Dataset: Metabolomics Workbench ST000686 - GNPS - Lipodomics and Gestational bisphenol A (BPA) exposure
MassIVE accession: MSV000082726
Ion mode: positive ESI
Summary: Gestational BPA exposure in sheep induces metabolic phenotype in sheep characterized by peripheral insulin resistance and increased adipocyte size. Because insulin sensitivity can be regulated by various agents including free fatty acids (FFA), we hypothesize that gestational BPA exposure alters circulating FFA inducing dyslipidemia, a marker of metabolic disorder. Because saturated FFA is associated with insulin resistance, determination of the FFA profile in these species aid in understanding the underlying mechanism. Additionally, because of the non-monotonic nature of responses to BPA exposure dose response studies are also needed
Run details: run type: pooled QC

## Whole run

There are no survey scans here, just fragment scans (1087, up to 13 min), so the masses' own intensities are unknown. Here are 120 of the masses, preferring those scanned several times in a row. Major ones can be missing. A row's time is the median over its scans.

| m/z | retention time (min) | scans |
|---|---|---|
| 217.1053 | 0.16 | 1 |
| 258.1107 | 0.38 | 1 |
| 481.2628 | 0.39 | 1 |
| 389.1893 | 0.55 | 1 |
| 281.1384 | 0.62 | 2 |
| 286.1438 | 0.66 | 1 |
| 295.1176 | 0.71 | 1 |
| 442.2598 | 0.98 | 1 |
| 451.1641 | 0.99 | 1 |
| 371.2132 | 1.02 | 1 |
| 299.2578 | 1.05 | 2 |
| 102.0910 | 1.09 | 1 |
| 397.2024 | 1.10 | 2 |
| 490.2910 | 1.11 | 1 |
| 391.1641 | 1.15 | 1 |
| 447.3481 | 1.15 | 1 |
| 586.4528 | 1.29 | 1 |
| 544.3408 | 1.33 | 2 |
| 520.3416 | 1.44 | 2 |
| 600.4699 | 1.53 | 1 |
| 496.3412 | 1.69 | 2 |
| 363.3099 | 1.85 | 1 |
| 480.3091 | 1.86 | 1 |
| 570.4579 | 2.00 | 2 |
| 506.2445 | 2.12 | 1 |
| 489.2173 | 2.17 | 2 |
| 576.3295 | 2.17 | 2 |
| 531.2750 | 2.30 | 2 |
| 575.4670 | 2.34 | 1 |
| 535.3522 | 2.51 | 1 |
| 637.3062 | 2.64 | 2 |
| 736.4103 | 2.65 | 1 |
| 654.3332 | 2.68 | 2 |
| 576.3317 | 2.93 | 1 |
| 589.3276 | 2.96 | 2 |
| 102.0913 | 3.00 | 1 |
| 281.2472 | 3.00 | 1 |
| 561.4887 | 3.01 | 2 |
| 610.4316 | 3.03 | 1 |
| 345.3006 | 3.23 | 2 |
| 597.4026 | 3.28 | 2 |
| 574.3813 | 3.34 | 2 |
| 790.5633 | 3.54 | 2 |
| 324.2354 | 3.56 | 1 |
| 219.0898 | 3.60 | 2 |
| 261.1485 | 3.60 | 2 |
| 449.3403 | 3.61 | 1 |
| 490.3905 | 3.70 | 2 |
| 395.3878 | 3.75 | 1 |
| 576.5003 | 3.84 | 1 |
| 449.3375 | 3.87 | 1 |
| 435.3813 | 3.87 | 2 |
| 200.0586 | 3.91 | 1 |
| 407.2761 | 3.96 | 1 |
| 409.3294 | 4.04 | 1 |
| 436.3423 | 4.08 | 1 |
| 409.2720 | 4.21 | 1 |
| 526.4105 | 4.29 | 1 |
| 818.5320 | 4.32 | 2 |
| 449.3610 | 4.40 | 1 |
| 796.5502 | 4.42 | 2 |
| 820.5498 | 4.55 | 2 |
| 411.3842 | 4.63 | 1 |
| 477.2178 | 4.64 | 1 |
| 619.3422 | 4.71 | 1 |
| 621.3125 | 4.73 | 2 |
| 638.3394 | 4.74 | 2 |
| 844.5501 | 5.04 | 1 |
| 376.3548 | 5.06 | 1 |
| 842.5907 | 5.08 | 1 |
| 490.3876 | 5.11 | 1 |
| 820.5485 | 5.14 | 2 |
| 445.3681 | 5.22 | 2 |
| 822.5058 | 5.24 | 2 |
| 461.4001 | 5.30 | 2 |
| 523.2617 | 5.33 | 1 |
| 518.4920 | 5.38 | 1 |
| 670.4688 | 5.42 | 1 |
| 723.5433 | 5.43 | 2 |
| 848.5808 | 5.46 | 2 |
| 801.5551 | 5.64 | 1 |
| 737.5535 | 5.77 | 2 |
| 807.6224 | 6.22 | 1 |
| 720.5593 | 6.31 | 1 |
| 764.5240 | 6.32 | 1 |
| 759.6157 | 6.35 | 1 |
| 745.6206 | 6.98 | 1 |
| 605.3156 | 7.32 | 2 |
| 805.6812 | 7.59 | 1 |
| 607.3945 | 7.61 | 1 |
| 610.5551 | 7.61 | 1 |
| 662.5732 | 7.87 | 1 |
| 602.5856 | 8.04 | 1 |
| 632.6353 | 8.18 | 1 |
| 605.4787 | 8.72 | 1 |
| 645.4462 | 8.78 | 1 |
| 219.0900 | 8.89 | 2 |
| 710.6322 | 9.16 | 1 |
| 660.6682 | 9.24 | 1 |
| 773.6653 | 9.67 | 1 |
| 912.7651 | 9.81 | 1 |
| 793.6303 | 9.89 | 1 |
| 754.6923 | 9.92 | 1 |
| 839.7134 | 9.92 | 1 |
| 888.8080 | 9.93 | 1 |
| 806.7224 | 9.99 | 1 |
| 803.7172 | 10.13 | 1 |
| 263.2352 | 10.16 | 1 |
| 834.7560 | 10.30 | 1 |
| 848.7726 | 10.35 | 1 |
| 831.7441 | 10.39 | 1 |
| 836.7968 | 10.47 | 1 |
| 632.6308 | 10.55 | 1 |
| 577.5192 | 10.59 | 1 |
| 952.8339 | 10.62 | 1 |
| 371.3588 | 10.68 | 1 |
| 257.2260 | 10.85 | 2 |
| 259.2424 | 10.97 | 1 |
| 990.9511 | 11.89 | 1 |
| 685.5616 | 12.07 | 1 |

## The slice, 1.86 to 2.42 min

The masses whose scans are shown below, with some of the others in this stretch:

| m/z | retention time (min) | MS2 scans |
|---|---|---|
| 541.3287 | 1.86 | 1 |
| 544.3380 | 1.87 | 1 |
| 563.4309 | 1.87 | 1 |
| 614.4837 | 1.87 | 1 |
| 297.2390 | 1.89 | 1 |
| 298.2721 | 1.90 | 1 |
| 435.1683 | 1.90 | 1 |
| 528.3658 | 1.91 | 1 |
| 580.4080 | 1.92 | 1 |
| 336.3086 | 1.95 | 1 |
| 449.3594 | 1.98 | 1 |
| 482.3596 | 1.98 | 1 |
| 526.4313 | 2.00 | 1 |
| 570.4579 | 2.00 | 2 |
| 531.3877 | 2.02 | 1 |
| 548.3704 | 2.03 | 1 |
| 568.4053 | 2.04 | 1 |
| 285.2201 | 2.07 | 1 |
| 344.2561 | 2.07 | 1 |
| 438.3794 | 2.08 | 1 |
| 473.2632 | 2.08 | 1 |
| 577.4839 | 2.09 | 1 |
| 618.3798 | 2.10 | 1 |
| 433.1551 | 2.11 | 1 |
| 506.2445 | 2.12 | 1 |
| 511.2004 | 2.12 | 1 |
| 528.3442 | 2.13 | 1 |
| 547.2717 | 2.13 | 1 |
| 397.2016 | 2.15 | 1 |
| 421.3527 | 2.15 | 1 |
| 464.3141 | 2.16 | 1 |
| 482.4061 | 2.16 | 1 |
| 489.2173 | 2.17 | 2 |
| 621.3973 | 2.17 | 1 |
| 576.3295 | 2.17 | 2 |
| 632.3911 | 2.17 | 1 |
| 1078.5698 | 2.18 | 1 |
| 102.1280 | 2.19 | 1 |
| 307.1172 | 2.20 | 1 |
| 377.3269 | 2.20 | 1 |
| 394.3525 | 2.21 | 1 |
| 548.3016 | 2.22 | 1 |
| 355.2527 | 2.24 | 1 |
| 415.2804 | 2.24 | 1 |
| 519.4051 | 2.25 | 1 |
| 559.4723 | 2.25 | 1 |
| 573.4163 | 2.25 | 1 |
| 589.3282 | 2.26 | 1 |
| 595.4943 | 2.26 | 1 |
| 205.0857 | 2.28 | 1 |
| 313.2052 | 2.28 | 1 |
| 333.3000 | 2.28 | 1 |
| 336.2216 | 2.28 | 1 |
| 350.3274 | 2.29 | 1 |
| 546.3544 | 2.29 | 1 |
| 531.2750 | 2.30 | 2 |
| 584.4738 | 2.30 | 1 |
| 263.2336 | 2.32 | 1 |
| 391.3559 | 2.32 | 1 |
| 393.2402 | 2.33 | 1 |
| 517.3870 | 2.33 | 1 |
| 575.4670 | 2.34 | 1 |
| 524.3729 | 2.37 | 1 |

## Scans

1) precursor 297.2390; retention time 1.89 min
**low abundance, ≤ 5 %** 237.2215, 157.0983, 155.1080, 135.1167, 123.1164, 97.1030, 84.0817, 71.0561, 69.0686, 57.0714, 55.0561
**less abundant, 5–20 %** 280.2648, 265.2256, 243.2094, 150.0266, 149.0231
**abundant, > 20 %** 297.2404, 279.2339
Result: Formula: undetermined. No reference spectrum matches.

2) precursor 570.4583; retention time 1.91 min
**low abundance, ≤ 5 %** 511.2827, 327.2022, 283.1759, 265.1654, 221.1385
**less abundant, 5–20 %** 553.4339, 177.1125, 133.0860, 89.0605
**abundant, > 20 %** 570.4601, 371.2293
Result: Likely formula C29H60O9 ([M+NH4]+, ion C29H64NO9+).

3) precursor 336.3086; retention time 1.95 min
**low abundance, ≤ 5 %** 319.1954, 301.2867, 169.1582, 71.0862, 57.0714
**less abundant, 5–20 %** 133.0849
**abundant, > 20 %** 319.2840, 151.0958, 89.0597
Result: Tentatively Triethylene Glycol Monododecyl Ether, CCCCCCCCCCCCOCCOCCOCCO or a related isomer (C18H38O4, [M+NH4]+). Likely class: Organooxygen compounds.
Fragment ions: 151.0958 = C6H15O4+ | 319.2840 = C18H39O4+ (NH3 lost)

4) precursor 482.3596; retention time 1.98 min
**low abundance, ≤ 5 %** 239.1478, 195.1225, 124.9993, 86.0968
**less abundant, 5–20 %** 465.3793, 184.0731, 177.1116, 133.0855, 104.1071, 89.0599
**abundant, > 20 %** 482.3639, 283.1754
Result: Fragments with one fitting formula: 104.1071 C5H14NO+, 89.0599 C4H9O2+. Often a marker: 104.1071 (choline); isomers are possible. Formula: undetermined. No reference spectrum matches.

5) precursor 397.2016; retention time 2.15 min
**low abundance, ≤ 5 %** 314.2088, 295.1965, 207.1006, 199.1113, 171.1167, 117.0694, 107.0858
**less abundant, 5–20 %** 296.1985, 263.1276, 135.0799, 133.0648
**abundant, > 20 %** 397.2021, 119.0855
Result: The ion is C24H29O5+.
Chance of each structure for C24H30O6 [M+H-H2O]+: Dimethyldibenzylidene sorbitol, Cc1ccc(C2OC3COC(c4ccc(C)c(C)c4)OC3C(C(O)CO)O2)cc1C, p=0.21 | Cc1ccc(C)c(C2OC3COC(c4cc(C)ccc4C)OC3C(C(O)CO)O2)c1, p=0.04 | other, p=0.75
Fragment ions: 119.0855 = C9H11+ | 133.0648 = C9H9O+ | 135.0799 = C9H11O+ | 263.1276 = C15H19O4+ | 397.2021 = precursor

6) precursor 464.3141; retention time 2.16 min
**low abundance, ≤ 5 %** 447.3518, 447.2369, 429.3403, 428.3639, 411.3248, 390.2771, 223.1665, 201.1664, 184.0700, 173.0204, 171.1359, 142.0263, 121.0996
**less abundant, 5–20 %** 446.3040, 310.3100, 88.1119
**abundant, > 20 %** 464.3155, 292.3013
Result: The ion is C23H47NO6P+. This scan alone may not settle the call.

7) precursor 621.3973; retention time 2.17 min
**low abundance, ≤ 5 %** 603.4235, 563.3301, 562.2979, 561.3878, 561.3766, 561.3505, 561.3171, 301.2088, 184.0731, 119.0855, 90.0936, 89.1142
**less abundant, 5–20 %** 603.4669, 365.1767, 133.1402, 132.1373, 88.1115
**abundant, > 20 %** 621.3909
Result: Mass differences fit C2H4O2 to 561.3766. Fragments with one fitting formula: 132.1373 C7H18NO+, 119.0855 C9H11+, 88.1115 C5H14N+. Formula: undetermined. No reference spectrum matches.

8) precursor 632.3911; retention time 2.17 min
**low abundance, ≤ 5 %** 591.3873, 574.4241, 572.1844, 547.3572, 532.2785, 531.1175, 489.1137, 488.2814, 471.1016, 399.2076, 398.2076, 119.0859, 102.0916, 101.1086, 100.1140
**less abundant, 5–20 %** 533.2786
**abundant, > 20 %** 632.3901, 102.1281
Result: Fragments with one fitting formula: 119.0859 C9H11+, 102.1281 C6H16N+, 102.0916 C5H12NO+. Formula: undetermined. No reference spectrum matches.

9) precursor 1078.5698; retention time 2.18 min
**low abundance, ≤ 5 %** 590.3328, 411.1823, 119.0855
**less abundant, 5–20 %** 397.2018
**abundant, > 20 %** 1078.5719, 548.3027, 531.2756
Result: Best ion formula, uncertain: C66H80NO12+. This ion alone may not settle the call. Much of the strong signal is not assigned to this ion.

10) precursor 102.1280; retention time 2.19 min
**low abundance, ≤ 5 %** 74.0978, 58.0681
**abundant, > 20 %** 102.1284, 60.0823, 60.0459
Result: Best ion formula, uncertain: C6H16N+.

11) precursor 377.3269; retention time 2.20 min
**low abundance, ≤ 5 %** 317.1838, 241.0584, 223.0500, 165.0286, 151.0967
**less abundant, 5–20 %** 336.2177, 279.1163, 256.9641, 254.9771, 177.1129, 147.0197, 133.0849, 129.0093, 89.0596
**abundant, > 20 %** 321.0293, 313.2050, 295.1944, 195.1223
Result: Best ion formula, uncertain: C21H45O5+. This scan alone may not settle the call.

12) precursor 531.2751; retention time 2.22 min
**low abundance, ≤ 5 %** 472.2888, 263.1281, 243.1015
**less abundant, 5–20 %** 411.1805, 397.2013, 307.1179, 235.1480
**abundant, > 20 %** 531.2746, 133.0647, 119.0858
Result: Best ion formula, uncertain: C33H39O6+. This ion alone may not settle the call.
Fragment ions: 119.0858 = C9H11+ | 133.0647 = C9H9O+ | 235.1480 = C18H19+ | 307.1179 = C16H19O6+ | 397.2013 = C24H29O5+ | 411.1805 = C24H27O6+ | 531.2746 = precursor

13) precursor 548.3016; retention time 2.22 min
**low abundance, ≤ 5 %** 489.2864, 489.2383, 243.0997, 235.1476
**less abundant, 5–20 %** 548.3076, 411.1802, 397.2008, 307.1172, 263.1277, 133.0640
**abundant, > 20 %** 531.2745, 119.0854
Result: Likely formula C33H38O6 ([M+NH4]+, ion C33H42NO6+).
Fragment ions: 119.0854 = C9H11+ | 133.0640 = C9H9O+ | 263.1277 = C15H19O4+ | 307.1172 = C16H19O6+ | 397.2008 = C24H29O5+ | 411.1802 = C24H27O6+ | 531.2745 = C33H39O6+ (NH3 lost)

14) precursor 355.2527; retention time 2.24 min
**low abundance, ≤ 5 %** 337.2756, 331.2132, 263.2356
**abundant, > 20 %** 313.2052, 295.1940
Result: Mass differences fit C3H6 to 313.2052. Formula candidates: C18H35N4OS+, score 0.12. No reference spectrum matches.

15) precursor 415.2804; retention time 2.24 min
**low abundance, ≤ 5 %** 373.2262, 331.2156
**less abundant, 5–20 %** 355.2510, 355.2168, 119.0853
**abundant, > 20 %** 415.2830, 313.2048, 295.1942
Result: Best ion formula, uncertain: C21H44KO5+. This ion alone may not settle the call. Much of the strong signal is not assigned to this ion.

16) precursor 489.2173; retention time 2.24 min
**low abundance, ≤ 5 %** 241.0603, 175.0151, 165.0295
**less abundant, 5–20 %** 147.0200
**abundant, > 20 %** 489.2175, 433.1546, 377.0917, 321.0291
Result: Mass differences fit C4H8 to 433.1546. Formula candidates: C28H35NaO4P+, score 0.10. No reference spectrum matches.

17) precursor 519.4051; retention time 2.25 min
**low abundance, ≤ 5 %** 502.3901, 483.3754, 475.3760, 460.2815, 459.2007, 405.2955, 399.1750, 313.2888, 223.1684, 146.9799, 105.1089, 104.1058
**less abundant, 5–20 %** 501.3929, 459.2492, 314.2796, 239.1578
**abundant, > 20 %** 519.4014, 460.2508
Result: Mass differences fit H2O to 501.3929. Fragments with one fitting formula: 104.1058 C5H14NO+. Formula: undetermined. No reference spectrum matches.

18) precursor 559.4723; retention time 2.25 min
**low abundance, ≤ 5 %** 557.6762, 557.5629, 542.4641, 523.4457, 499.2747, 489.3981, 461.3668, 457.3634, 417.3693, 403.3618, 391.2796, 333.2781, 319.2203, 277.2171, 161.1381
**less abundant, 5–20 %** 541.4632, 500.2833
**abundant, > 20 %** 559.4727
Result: Best ion formula, uncertain: C36H63O4+.

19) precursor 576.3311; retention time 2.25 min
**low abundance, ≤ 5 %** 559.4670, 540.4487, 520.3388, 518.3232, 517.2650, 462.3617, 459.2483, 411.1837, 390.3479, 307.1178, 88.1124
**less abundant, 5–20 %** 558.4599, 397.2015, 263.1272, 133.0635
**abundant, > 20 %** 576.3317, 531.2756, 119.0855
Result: Fragments with one fitting formula: 119.0855 C9H11+, 88.1124 C5H14N+. Formula: undetermined. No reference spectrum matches.

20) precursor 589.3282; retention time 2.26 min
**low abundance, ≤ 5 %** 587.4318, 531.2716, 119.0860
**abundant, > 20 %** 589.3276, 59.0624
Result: Best ion formula, uncertain: C35H45N2O6+. This ion alone may not settle the call.

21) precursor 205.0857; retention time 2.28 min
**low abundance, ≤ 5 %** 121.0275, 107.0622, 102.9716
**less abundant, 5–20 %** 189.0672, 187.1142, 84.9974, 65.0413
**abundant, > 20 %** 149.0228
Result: [M+H-H2O]+ of C12H14O4; best candidate, uncertain: Monobutyl phthalate, CCCCOC(=O)c1ccccc1C(=O)O. Likely class: Benzene and substituted derivatives. This scan alone may not settle the call.
Chance of each structure for C12H14O4 [M+H-H2O]+: Monobutyl phthalate, CCCCOC(=O)c1ccccc1C(=O)O, p=0.53 | other, p=0.47
Fragment ions: 149.0228 = C8H5O3+ (C4H8 lost)

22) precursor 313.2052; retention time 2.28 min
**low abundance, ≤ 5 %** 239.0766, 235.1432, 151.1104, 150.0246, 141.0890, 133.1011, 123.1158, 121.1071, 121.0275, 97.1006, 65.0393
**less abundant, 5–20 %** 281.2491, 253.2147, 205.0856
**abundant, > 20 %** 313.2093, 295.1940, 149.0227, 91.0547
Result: Mass differences fit H2O to 295.1940. Fragments with one fitting formula: 91.0547 C7H7+. Often a marker: 91.0547 (benzyl or tropylium); isomers are possible. Formula: undetermined. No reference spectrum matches.

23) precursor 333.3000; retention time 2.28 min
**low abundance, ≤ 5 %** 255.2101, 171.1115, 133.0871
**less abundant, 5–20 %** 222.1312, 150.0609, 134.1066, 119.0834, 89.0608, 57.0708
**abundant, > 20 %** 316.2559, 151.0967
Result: Best ion formula, uncertain: C19H41O4+. This scan alone may not settle the call.
Chance of each structure for C19H40O4 [M+H]+: 2-[2-(2-tridecoxyethoxy)ethoxy]ethanol, CCCCCCCCCCCCCOCCOCCOCCO, p=0.24 | 1-[2-[2-(2-pentoxyethoxy)ethoxy]ethoxy]octane, CCCCCCCCOCCOCCOCCOCCCCC, p=0.04 | 2-[2-(2-tridecan-2-yloxyethoxy)ethoxy]ethanol, CCCCCCCCCCCC(C)OCCOCCOCCO, p=0.04 | other, p=0.68
Fragment ions: 151.0967 = C6H15O4+

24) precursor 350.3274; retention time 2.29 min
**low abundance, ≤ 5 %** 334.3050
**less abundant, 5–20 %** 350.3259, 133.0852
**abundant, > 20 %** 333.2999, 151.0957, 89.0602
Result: Tentatively 2-[2-(2-tridecoxyethoxy)ethoxy]ethanol, CCCCCCCCCCCCCOCCOCCOCCO or a related isomer (C19H40O4, [M+NH4]+). Likely class: Organooxygen compounds.
Fragment ions: 151.0957 = C6H15O4+ | 333.2999 = C19H41O4+ (NH3 lost) | 350.3259 = precursor

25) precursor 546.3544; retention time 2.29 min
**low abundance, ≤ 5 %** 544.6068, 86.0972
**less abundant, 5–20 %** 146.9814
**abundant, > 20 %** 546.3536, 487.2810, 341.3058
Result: A weak lead: LPC 18:0, C26H54NO7P, [M+Na]+.
Fragment ions: 146.9814 = C2H5NaO4P+ | 341.3058 = C21H41O3+ | 487.2810 = C23H45NaO7P+ (C3H9N lost) | 546.3536 = precursor

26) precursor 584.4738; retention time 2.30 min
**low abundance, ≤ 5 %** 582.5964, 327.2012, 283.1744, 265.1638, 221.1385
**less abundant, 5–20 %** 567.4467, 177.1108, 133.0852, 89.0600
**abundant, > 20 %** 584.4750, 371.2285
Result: Likely formula C30H62O9 ([M+NH4]+, ion C30H66NO9+).
Chance of each structure for C30H62O9 [M+NH4]+: CCCCCCCCCCCCCCOCCOCCOCCOCCOCCOCCOCCOCCO, p=0.43 | CCCCCCCCCCCCC(C)OCCOCCOCCOCCOCCOCCOCCOCCO (in silico), p=0.05 | other, p=0.52
Fragment ions: 89.0600 = C4H9O2+ | 133.0852 = C6H13O3+ | 177.1108 = C8H17O4+ | 283.1744 = C12H27O7+ | 327.2012 = C14H31O8+ | 371.2285 = C16H35O9+ | 567.4467 = C30H63O9+ (NH3 lost) | 584.4750 = precursor

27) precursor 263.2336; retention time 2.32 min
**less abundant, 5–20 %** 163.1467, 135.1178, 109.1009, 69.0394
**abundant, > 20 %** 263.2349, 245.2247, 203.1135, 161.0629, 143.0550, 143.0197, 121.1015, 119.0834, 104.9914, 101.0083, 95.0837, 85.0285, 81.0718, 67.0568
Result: Formula: undetermined. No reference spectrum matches.

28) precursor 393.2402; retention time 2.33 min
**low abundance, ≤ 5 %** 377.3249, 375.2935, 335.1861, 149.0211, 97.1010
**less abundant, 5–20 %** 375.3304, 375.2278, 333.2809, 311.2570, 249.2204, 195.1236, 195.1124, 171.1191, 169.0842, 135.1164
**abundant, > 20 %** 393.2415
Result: Mass differences fit H2O to 375.2278. Fragments with one fitting formula: 135.1164 C10H15+, 97.1010 C7H13+. Formula: undetermined. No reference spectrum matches.

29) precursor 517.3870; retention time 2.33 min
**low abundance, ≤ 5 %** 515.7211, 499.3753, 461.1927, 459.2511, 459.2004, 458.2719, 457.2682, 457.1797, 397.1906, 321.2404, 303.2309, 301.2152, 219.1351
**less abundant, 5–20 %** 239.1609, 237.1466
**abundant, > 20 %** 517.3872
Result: Best ion formula, uncertain: C30H54NaO5+.
Fragment ions: 219.1351 = C12H20NaO2+ | 237.1466 = C12H22NaO3+ | 239.1609 = C12H24NaO3+ | 303.2309 = C20H31O2+ | 499.3753 = C30H52NaO4+ (H2O lost) | 517.3872 = precursor

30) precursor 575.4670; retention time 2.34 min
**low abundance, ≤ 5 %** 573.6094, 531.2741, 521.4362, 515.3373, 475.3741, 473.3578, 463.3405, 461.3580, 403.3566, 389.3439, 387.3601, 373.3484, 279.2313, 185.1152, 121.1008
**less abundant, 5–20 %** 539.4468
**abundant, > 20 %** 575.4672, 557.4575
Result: Best ion formula, uncertain: C36H63O5+. This scan alone may not settle the call.
Fragment ions: 121.1008 = C9H13+ | 279.2313 = C18H31O2+ | 387.3601 = C27H47O+ | 403.3566 = C27H47O2+ | 463.3405 = C28H47O5+ | 521.4362 = C36H57O2+ (3 H2O lost) | 539.4468 = C36H59O3+ (2 H2O lost) | 557.4575 = C36H61O4+ (H2O lost) | 575.4672 = precursor

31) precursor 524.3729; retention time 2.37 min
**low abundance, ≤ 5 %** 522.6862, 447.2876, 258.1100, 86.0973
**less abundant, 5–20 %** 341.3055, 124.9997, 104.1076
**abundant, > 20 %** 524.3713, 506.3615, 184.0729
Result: Elutes with scan 25, and together they fit one molecule, C26H54NO7P, as [M+Na]+ there and [M+H]+ here. lysophosphatidylcholine; LPC 18:0; C26H54NO7P; [M+H]+. The spectrum gives chain length, not branching or attachment site.
Fragment ions: 104.1076 = C5H14NO+ | 124.9997 = C2H6O4P+ | 184.0729 = C5H15NO4P+ | 341.3055 = C21H41O3+ | 506.3615 = C26H53NO6P+ (H2O lost) | 524.3713 = precursor

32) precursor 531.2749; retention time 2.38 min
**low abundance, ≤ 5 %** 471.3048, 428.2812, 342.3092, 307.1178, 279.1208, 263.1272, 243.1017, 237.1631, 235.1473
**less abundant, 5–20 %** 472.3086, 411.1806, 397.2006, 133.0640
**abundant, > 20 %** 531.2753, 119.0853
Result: Elutes with scan 13, and the two masses fit one molecule, C33H38O6, as [M+NH4]+ there and [M+H]+ here. Without that clue: Fragments with one fitting formula: 119.0853 C9H11+. Formula candidates: C25H43N2O8S+, score 0.11. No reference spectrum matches.

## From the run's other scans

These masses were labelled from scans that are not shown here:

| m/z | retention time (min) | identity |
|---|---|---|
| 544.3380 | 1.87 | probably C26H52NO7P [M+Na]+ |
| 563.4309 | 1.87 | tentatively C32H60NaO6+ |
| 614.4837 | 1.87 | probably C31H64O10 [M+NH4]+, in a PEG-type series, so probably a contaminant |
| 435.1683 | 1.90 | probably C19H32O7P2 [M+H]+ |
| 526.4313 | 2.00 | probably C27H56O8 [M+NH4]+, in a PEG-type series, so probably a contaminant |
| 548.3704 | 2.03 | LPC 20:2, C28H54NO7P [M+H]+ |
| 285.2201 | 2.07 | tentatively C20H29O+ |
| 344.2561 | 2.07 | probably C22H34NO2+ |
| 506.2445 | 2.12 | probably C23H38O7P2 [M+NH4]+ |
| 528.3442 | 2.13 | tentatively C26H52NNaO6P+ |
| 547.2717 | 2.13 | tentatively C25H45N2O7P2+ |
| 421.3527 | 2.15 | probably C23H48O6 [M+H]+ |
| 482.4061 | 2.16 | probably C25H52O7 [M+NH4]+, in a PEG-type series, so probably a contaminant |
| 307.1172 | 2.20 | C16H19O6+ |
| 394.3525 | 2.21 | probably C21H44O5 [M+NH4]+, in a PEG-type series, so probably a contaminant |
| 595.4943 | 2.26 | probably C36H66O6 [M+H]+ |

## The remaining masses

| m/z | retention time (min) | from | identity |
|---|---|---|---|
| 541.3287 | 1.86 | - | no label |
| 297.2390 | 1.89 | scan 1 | no label |
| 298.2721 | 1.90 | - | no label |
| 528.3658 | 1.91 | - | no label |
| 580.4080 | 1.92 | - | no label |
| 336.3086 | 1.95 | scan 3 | tentatively Triethylene Glycol Monododecyl Ether or an isomer, C18H38O4 [M+NH4]+, usually a lab contaminant |
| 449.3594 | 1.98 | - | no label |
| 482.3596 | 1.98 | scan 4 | no label |
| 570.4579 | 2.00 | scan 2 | probably C29H60O9 [M+NH4]+, in a PEG-type series, so probably a contaminant |
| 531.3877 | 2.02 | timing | probably [M+Na]+ of the molecule that gives 526.4313 (C27H56O8), in a PEG-type series, so probably a contaminant |
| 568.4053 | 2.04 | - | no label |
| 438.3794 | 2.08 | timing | probably [M+NH4]+ of the molecule that gives 421.3527 (C23H48O6) |
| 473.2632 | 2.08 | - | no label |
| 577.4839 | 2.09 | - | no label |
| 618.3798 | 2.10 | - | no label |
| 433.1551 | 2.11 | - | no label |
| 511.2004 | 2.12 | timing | probably [M+Na]+ of the molecule that gives 506.2445 (C23H38O7P2) |
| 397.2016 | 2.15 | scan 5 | C24H29O5+ |
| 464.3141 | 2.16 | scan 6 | probably C23H47NO6P+ |
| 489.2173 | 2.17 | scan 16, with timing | probably [M+H]+ of the molecule that gives 506.2445 (C23H38O7P2) |
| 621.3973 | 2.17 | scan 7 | no label |
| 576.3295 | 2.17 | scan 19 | no label |
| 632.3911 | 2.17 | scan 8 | no label |
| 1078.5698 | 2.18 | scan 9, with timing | probably [2M+NH4]+ of the molecule that gives 548.3016 (C33H38O6) |
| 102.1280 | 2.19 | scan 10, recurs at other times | tentatively C6H16N+ (perhaps background, or a peak's tail) |
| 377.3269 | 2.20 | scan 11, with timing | probably [M+H]+ of the molecule that gives 394.3525 (C21H44O5), in a PEG-type series, so probably a contaminant |
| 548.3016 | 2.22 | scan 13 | probably C33H38O6 [M+NH4]+ |
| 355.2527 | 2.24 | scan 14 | no label |
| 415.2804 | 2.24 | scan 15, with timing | probably [M+K]+ of the molecule that gives 394.3525 (C21H44O5), in a PEG-type series, so probably a contaminant |
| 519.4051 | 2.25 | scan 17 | no label |
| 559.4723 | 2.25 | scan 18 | tentatively C36H63O4+ |
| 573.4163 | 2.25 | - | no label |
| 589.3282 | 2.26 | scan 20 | tentatively C35H45N2O6+ |
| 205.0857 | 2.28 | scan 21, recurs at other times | tentatively Monobutyl phthalate, C12H14O4 [M+H-H2O]+, usually a lab contaminant (perhaps background, or a peak's tail) |
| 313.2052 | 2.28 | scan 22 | no label |
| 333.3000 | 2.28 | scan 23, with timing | probably [M+H]+ of the molecule that gives 350.3274 (tentatively 2-[2-(2-tridecoxyethoxy)ethoxy]ethanol or an isomer), usually a lab contaminant |
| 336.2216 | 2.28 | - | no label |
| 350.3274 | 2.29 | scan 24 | tentatively 2-[2-(2-tridecoxyethoxy)ethoxy]ethanol or an isomer, C19H40O4 [M+NH4]+, usually a lab contaminant |
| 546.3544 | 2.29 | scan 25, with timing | probably [M+Na]+ of the molecule that gives 524.3729 (LPC 18:0) |
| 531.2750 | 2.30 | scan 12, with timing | probably [M+H]+ of the molecule that gives 548.3016 (C33H38O6) |
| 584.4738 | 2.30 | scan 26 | probably C30H62O9 [M+NH4]+, in a PEG-type series, so probably a contaminant |
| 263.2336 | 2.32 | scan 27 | no label |
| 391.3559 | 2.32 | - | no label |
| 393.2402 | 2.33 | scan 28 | no label |
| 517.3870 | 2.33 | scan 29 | tentatively C30H54NaO5+ |
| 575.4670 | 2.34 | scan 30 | tentatively C36H63O5+ |
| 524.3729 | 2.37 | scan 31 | LPC 18:0, C26H54NO7P [M+H]+ |

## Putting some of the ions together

- At 2.00 min, 2 masses probably come from one molecule, C27H56O8, in a PEG-type series, so probably a contaminant: 526.4313 [M+NH4]+ and 531.3877 [M+Na]+.
- At 2.12 min, 3 masses probably come from one molecule, C23H38O7P2: 506.2445 [M+NH4]+, 489.2173 [M+H]+ and 511.2004 [M+Na]+.
- At 2.15 min, 2 masses probably come from one molecule, C23H48O6: 421.3527 [M+H]+ and 438.3794 [M+NH4]+.
- At 2.21 min, 3 masses probably come from one molecule, C21H44O5, in a PEG-type series, so probably a contaminant: 394.3525 [M+NH4]+, 377.3269 [M+H]+ and 415.2804 [M+K]+.
- At 2.22 min, 3 masses probably come from one molecule, C33H38O6: 548.3016 [M+NH4]+, 531.2750 [M+H]+ and 1078.5698 [2M+NH4]+.
- At 2.29 min, 2 masses probably come from one molecule, tentatively 2-[2-(2-tridecoxyethoxy)ethoxy]ethanol or an isomer (C19H40O4), usually a lab contaminant: 350.3274 [M+NH4]+ and 333.3000 [M+H]+.
- At 2.37 min, 2 masses probably come from one molecule, LPC 18:0 (C26H54NO7P): 524.3729 [M+H]+ and 546.3544 [M+Na]+.